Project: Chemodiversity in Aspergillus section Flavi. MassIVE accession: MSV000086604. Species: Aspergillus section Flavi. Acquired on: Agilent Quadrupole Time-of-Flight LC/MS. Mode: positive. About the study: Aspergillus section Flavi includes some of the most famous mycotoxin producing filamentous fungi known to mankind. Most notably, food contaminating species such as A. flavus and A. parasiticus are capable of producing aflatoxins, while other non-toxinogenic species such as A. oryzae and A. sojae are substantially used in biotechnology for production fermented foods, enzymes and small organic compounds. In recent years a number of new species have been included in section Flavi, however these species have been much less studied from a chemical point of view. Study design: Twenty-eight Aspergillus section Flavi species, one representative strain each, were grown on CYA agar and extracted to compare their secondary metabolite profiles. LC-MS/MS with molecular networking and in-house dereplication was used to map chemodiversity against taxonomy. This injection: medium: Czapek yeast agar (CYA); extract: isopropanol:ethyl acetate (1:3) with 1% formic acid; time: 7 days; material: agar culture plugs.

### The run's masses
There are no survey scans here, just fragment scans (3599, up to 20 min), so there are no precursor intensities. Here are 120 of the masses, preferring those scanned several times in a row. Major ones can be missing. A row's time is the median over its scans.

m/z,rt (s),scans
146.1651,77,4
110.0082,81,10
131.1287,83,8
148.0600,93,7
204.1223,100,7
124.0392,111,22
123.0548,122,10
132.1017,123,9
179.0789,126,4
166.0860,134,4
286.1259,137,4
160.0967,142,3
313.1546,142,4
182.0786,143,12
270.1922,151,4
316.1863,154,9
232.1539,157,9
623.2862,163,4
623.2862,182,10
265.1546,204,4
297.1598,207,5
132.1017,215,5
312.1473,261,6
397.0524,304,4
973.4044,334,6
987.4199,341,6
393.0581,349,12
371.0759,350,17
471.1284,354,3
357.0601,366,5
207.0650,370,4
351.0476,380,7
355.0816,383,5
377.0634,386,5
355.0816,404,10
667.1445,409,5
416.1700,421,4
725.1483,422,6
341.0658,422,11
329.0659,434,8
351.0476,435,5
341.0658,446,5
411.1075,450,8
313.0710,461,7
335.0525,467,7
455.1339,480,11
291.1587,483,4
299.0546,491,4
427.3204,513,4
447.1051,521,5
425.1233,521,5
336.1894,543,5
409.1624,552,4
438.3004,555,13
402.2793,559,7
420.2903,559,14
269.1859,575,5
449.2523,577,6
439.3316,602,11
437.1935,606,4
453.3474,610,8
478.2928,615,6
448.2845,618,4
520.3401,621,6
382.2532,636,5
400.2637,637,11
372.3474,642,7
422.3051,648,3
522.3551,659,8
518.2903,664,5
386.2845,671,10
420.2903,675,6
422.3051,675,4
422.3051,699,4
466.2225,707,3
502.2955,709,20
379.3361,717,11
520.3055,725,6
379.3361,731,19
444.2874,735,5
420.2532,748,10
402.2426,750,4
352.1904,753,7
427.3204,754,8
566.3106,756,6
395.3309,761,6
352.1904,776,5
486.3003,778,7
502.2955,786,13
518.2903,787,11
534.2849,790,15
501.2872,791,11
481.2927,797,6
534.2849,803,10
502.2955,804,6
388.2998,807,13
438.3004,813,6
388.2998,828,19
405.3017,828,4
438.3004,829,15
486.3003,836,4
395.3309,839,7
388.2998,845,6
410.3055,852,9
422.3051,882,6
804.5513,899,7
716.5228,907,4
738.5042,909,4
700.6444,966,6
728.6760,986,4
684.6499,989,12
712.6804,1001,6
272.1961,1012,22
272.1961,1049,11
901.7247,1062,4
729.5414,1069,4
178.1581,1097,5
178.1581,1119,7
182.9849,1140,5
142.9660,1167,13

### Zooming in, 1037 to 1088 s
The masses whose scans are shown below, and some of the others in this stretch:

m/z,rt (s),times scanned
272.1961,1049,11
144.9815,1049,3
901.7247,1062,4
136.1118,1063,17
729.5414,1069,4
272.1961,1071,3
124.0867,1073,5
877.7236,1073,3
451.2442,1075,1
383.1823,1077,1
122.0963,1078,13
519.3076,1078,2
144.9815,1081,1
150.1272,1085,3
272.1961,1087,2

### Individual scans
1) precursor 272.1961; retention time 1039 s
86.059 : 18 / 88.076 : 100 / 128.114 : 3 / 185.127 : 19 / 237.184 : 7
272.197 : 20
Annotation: Tentative composition C13H26N3O3+. A better scan would help confirm this.
Peak formulas, by exact mass:
  272.197 = C13H26N3O3+ precursor
  185.127 = C9H17N2O2+
  88.076 = C4H10NO+
  86.059 = C4H8NO+

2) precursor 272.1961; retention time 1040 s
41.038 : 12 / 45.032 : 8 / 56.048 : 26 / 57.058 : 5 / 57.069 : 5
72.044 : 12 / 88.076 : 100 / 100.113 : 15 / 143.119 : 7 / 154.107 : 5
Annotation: C13H26N3O3+; most likely C13H25N3O3 as [M+H]+. No structure assigned. A better scan would help confirm this.
Peak formulas, by exact mass:
  88.076 = C4H10NO+
  72.044 = C3H6NO+
  57.069 = C4H9+
  41.038 = C3H5+

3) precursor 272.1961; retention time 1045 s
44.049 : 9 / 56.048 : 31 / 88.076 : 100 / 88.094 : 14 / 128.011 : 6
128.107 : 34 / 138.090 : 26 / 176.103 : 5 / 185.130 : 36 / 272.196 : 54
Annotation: Fragments with one fitting formula: 128.107 C7H14NO+, 88.076 C4H10NO+, 44.049 C2H6N+.

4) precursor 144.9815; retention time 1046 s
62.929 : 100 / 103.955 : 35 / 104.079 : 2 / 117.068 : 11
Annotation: Likely inorganic or metal-containing ion.

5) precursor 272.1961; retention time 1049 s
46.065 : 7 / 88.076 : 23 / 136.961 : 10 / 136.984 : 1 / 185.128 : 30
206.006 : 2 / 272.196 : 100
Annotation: Fragments with one fitting formula: 88.076 C4H10NO+, 46.065 C2H8N+.

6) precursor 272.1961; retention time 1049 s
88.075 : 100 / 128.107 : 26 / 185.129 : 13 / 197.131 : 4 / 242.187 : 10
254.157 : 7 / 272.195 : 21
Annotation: Losses from the precursor: CH2O to 242.187. Fragments with one fitting formula: 128.107 C7H14NO+, 88.075 C4H10NO+. Ranked ion formulas (unconfirmed): C13H26N3O3+, score 0.42.

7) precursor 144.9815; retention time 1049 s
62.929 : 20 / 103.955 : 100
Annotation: Likely inorganic or metal-containing ion.

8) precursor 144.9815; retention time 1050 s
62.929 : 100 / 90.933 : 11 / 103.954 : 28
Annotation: Likely inorganic or metal-containing ion.

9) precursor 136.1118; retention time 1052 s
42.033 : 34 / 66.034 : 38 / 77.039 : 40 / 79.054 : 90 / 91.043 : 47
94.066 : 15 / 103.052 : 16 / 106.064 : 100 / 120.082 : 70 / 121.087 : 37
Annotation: The ion is C9H14N+. A better scan would help confirm this.
Peak formulas, by exact mass:
  106.064 = C7H8N+
  79.054 = C6H7+
  77.039 = C6H5+
  66.034 = C4H4N+
  42.033 = C2H4N+

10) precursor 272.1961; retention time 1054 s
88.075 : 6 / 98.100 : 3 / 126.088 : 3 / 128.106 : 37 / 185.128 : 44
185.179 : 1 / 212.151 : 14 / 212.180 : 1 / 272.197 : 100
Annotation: Ranked ion formulas (unconfirmed): C13H26N3O3+, score 0.56. If right, neutral C13H25N3O3, [M+H]+. Assuming C13H26N3O3+: fragment formulas: 185.128 C9H17N2O2+, 128.106 C7H14NO+, 88.075 C4H10NO+.

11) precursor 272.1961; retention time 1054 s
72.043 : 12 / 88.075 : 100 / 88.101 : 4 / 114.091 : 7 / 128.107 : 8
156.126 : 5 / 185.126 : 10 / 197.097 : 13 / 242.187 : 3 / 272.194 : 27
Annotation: Fragments with one fitting formula: 128.107 C7H14NO+, 114.091 C6H12NO+, 88.075 C4H10NO+. Ranked ion formulas (unconfirmed): C13H26N3O3+, score 0.28.

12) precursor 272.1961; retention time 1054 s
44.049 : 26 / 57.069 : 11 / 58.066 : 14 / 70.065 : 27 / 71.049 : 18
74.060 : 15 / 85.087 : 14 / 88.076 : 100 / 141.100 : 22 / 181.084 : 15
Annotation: Fragments with one fitting formula: 88.076 C4H10NO+, 74.060 C3H8NO+, 71.049 C4H7O+, 70.065 C4H8N+, 58.066 C3H8N+, 57.069 C4H9+. Often a marker: 70.065 (proline immonium); isomers are possible. Ranked ion formulas (unconfirmed): C13H26N3O3+, score 0.19.

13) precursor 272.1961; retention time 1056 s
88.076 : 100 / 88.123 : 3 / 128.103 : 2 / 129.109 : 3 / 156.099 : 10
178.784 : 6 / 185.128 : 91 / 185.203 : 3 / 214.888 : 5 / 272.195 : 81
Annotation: Fragments with one fitting formula: 88.076 C4H10NO+. Ranked ion formulas (unconfirmed): C13H26N3O3+, score 0.32.

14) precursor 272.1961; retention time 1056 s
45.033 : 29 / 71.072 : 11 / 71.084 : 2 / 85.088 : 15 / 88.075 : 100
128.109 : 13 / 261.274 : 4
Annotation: Fragments with one fitting formula: 88.075 C4H10NO+. Ranked ion formulas (unconfirmed): C13H26N3O3+, score 0.27.

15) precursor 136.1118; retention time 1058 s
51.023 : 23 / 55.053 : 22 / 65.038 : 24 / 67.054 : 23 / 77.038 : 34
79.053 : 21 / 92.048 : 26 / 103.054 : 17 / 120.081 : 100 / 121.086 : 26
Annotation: The ion is C9H14N+. A better scan would help confirm this.
Peak formulas, by exact mass:
  120.081 = C8H10N+
  79.053 = C6H7+
  77.038 = C6H5+
  67.054 = C5H7+
  65.038 = C5H5+
  55.053 = C4H7+
  51.023 = C4H3+

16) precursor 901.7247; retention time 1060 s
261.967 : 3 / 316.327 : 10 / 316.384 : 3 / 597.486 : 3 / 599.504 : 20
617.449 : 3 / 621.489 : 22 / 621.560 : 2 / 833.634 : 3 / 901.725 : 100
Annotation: Tentative composition C57H98NaO6+.
Peak formulas, by exact mass:
  901.725 = C57H98NaO6+ precursor
  621.560 = C43H73O2+
  621.489 = C41H65O4+
  599.504 = C39H67O4+

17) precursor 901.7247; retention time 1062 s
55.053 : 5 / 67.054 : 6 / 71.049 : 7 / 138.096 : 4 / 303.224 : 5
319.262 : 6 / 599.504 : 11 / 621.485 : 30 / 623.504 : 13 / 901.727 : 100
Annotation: Tentative composition C57H98NaO6+.
Peak formulas, by exact mass:
  901.727 = C57H98NaO6+ precursor
  623.504 = C41H67O4+
  599.504 = C39H67O4+
  319.262 = C21H35O2+
  71.049 = C4H7O+
  67.054 = C5H7+
  55.053 = C4H7+

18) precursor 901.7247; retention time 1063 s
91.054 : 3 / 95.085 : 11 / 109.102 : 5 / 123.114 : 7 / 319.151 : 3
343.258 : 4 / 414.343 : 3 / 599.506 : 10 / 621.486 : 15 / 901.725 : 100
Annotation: C57H98NaO6+; most likely C57H98O6 as [M+Na]+. No structure assigned. A better scan would help confirm this.
Peak formulas, by exact mass:
  901.725 = C57H98NaO6+ precursor
  319.151 = C16H24NaO5+
  109.102 = C8H13+
  95.085 = C7H11+
  91.054 = C7H7+

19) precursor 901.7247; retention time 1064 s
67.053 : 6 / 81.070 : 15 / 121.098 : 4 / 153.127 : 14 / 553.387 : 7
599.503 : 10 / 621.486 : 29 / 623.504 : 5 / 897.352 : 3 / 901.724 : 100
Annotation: Tentative composition C57H98NaO6+. Class: Glycerolipids.
Peak formulas, by exact mass:
  901.724 = C57H98NaO6+ precursor
  623.504 = C41H67O4+
  599.503 = C39H67O4+
  153.127 = C10H17O+
  81.070 = C6H9+
  67.053 = C5H7+

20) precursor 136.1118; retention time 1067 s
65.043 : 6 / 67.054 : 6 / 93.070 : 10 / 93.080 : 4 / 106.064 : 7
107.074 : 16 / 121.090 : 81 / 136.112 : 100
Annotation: The ion is C9H14N+. A better scan would help confirm this.

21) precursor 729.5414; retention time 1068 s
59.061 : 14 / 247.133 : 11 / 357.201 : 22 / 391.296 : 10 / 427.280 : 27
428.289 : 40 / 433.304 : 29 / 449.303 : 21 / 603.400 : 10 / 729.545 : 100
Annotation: Fragments with one fitting formula: 59.061 C2H7N2+.

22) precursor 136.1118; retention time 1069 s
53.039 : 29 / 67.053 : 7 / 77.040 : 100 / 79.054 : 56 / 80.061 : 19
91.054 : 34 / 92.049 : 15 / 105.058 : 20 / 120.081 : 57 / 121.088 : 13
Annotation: The ion is C9H14N+.
Peak formulas, by exact mass:
  121.088 = C8H11N+•
  120.081 = C8H10N+
  92.049 = C6H6N+
  91.054 = C7H7+
  79.054 = C6H7+
  53.039 = C4H5+

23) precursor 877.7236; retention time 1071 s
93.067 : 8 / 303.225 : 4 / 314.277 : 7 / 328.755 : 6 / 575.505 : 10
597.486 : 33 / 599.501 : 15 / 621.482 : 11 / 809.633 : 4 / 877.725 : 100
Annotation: Tentative composition C55H98NaO6+.
Peak formulas, by exact mass:
  877.725 = C55H98NaO6+ precursor
  621.482 = C39H66NaO4+

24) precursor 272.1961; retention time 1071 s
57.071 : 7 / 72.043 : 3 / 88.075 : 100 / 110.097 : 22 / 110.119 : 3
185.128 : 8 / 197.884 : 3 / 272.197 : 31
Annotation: Fragments with one fitting formula: 88.075 C4H10NO+. Ranked ion formulas (unconfirmed): C13H26N3O3+, score 0.21.

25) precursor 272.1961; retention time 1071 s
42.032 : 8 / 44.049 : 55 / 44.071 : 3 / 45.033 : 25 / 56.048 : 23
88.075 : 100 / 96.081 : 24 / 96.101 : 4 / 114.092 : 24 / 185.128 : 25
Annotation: Ranked ion formulas (unconfirmed): C13H26N3O3+, score 0.56. If right, neutral C13H25N3O3, [M+H]+. Assuming C13H26N3O3+: peaks explained: 185.128 C9H17N2O2+, 114.092 C6H12NO+, 96.081 C6H10N+, 88.075 C4H10NO+, 45.033 C2H5O+, 44.049 C2H6N+.

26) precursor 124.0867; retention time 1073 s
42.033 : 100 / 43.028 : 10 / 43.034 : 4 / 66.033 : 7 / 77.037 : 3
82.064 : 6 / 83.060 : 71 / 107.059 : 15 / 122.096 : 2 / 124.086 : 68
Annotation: The ion is C6H10N3+. A better scan would help confirm this.

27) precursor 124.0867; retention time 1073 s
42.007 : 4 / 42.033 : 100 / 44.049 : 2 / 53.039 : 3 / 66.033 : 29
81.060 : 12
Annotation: C6H10N3+; most likely C6H9N3 as [M+H]+. No structure assigned. A better scan would help confirm this.
Structure candidates for C6H9N3 [M+H]+, most likely first:
  2,4,6-trimethyl-1,3,5-triazine, Cc1nc(C)nc(C)n1 (14%)
  Cyanomethine, Cc1cc(N)nc(C)n1 (8%)
  2,5-dimethylpyrimidin-4-amine, Cc1ncc(C)c(N)n1 (3%)
  none of these (75%)
Peak formulas, by exact mass:
  66.033 = C4H4N+
  42.033 = C2H4N+

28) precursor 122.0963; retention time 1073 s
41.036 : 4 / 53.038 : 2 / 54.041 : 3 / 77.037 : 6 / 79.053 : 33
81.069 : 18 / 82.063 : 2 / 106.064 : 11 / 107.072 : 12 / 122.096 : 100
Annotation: The ion is C8H12N+. Class: Pyridines and derivatives. A better scan would help confirm this.
Peak formulas, by exact mass:
  122.096 = C8H12N+ precursor
  107.072 = C7H9N+•
  106.064 = C7H8N+
  81.069 = C6H9+
  79.053 = C6H7+
  53.038 = C4H5+

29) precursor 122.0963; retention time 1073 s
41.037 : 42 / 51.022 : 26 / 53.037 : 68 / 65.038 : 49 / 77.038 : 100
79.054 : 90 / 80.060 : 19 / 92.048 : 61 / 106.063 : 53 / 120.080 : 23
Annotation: The ion is C8H12N+. Class: Pyridines and derivatives. A better scan would help confirm this.
Peak formulas, by exact mass:
  92.048 = C6H6N+
  79.054 = C6H7+
  77.038 = C6H5+
  65.038 = C5H5+
  51.022 = C4H3+

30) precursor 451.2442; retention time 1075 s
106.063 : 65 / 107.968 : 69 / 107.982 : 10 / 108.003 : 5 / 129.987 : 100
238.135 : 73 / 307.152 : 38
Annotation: Tentative composition C26H36NaO5+. A better scan would help confirm this.
Structure candidates for C26H36O5 [M+Na]+, most likely first:
  Dicirenone, CC(C)OC(=O)C1CC2=CC(=O)CCC2(C)C2CCC3(C)C(CCC34CCC(=O)O4)C12 (13%)
  none of these (87%)
Peak formulas, by exact mass:
  307.152 = C15H24NaO5+
  238.135 = C17H18O+•

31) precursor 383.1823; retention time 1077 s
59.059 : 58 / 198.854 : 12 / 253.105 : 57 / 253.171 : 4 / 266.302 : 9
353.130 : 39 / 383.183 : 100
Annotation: Tentative composition C21H28NaO5+. A better scan would help confirm this.

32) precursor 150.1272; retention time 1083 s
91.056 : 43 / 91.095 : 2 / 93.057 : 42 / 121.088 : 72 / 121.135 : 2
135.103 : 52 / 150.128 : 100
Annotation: Tentative composition C10H16N+. A better scan would help confirm this.
Peak formulas, by exact mass:
  150.128 = C10H16N+ precursor
  121.088 = C8H11N+•
  93.057 = C6H7N+•

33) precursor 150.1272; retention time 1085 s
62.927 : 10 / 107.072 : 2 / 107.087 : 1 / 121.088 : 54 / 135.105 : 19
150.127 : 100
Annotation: The ion is C10H16N+.
Peak formulas, by exact mass:
  150.127 = C10H16N+ precursor
  121.088 = C8H11N+•

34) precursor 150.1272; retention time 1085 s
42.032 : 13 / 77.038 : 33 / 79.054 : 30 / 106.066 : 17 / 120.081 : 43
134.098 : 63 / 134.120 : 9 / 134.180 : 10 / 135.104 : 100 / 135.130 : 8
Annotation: The ion is C10H16N+. A better scan would help confirm this.
Peak formulas, by exact mass:
  135.104 = C9H13N+•
  120.081 = C8H10N+
  79.054 = C6H7+
  77.038 = C6H5+

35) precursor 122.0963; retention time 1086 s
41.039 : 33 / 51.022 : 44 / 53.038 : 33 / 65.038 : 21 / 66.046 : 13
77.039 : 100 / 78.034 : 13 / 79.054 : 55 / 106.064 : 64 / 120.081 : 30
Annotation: C8H12N+; most likely C8H11N as [M+H]+. No structure assigned. Class: Pyridines and derivatives.
Structure candidates for C8H11N [M+H]+, most likely first:
  2,4,6-Trimethylpyridine, Cc1cc(C)nc(C)c1 (28%)
  2,3,6-trimethylpyridine, Cc1ccc(C)c(C)n1 (6%)
  2,3,5-Trimethylpyridine, Cc1cnc(C)c(C)c1 (4%)
  none of these (62%)
Peak formulas, by exact mass:
  106.064 = C7H8N+
  79.054 = C6H7+
  78.034 = C5H4N+
  77.039 = C6H5+
  65.038 = C5H5+
  53.038 = C4H5+
  51.022 = C4H3+
  41.039 = C3H5+

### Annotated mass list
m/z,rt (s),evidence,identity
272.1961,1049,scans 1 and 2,probably C13H25N3O3 [M+H]+
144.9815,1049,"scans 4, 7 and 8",probably an inorganic or metal-containing ion
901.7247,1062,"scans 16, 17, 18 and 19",probably C57H98O6 [M+Na]+
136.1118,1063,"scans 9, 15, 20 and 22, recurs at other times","probably C9H14N+ (perhaps background, or a peak's tail)"
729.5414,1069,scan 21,unlabelled
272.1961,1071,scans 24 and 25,unlabelled
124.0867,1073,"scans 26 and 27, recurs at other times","probably C6H9N3 [M+H]+ (perhaps background, or a peak's tail)"
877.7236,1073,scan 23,tentatively C55H98NaO6+
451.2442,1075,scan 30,tentatively C26H36NaO5+
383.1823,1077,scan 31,tentatively C21H28NaO5+
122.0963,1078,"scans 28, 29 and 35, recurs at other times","probably C8H11N [M+H]+ (perhaps background, or a peak's tail)"
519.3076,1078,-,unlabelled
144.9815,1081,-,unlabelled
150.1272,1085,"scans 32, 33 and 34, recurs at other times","tentatively C10H16N+ (perhaps background, or a peak's tail)"
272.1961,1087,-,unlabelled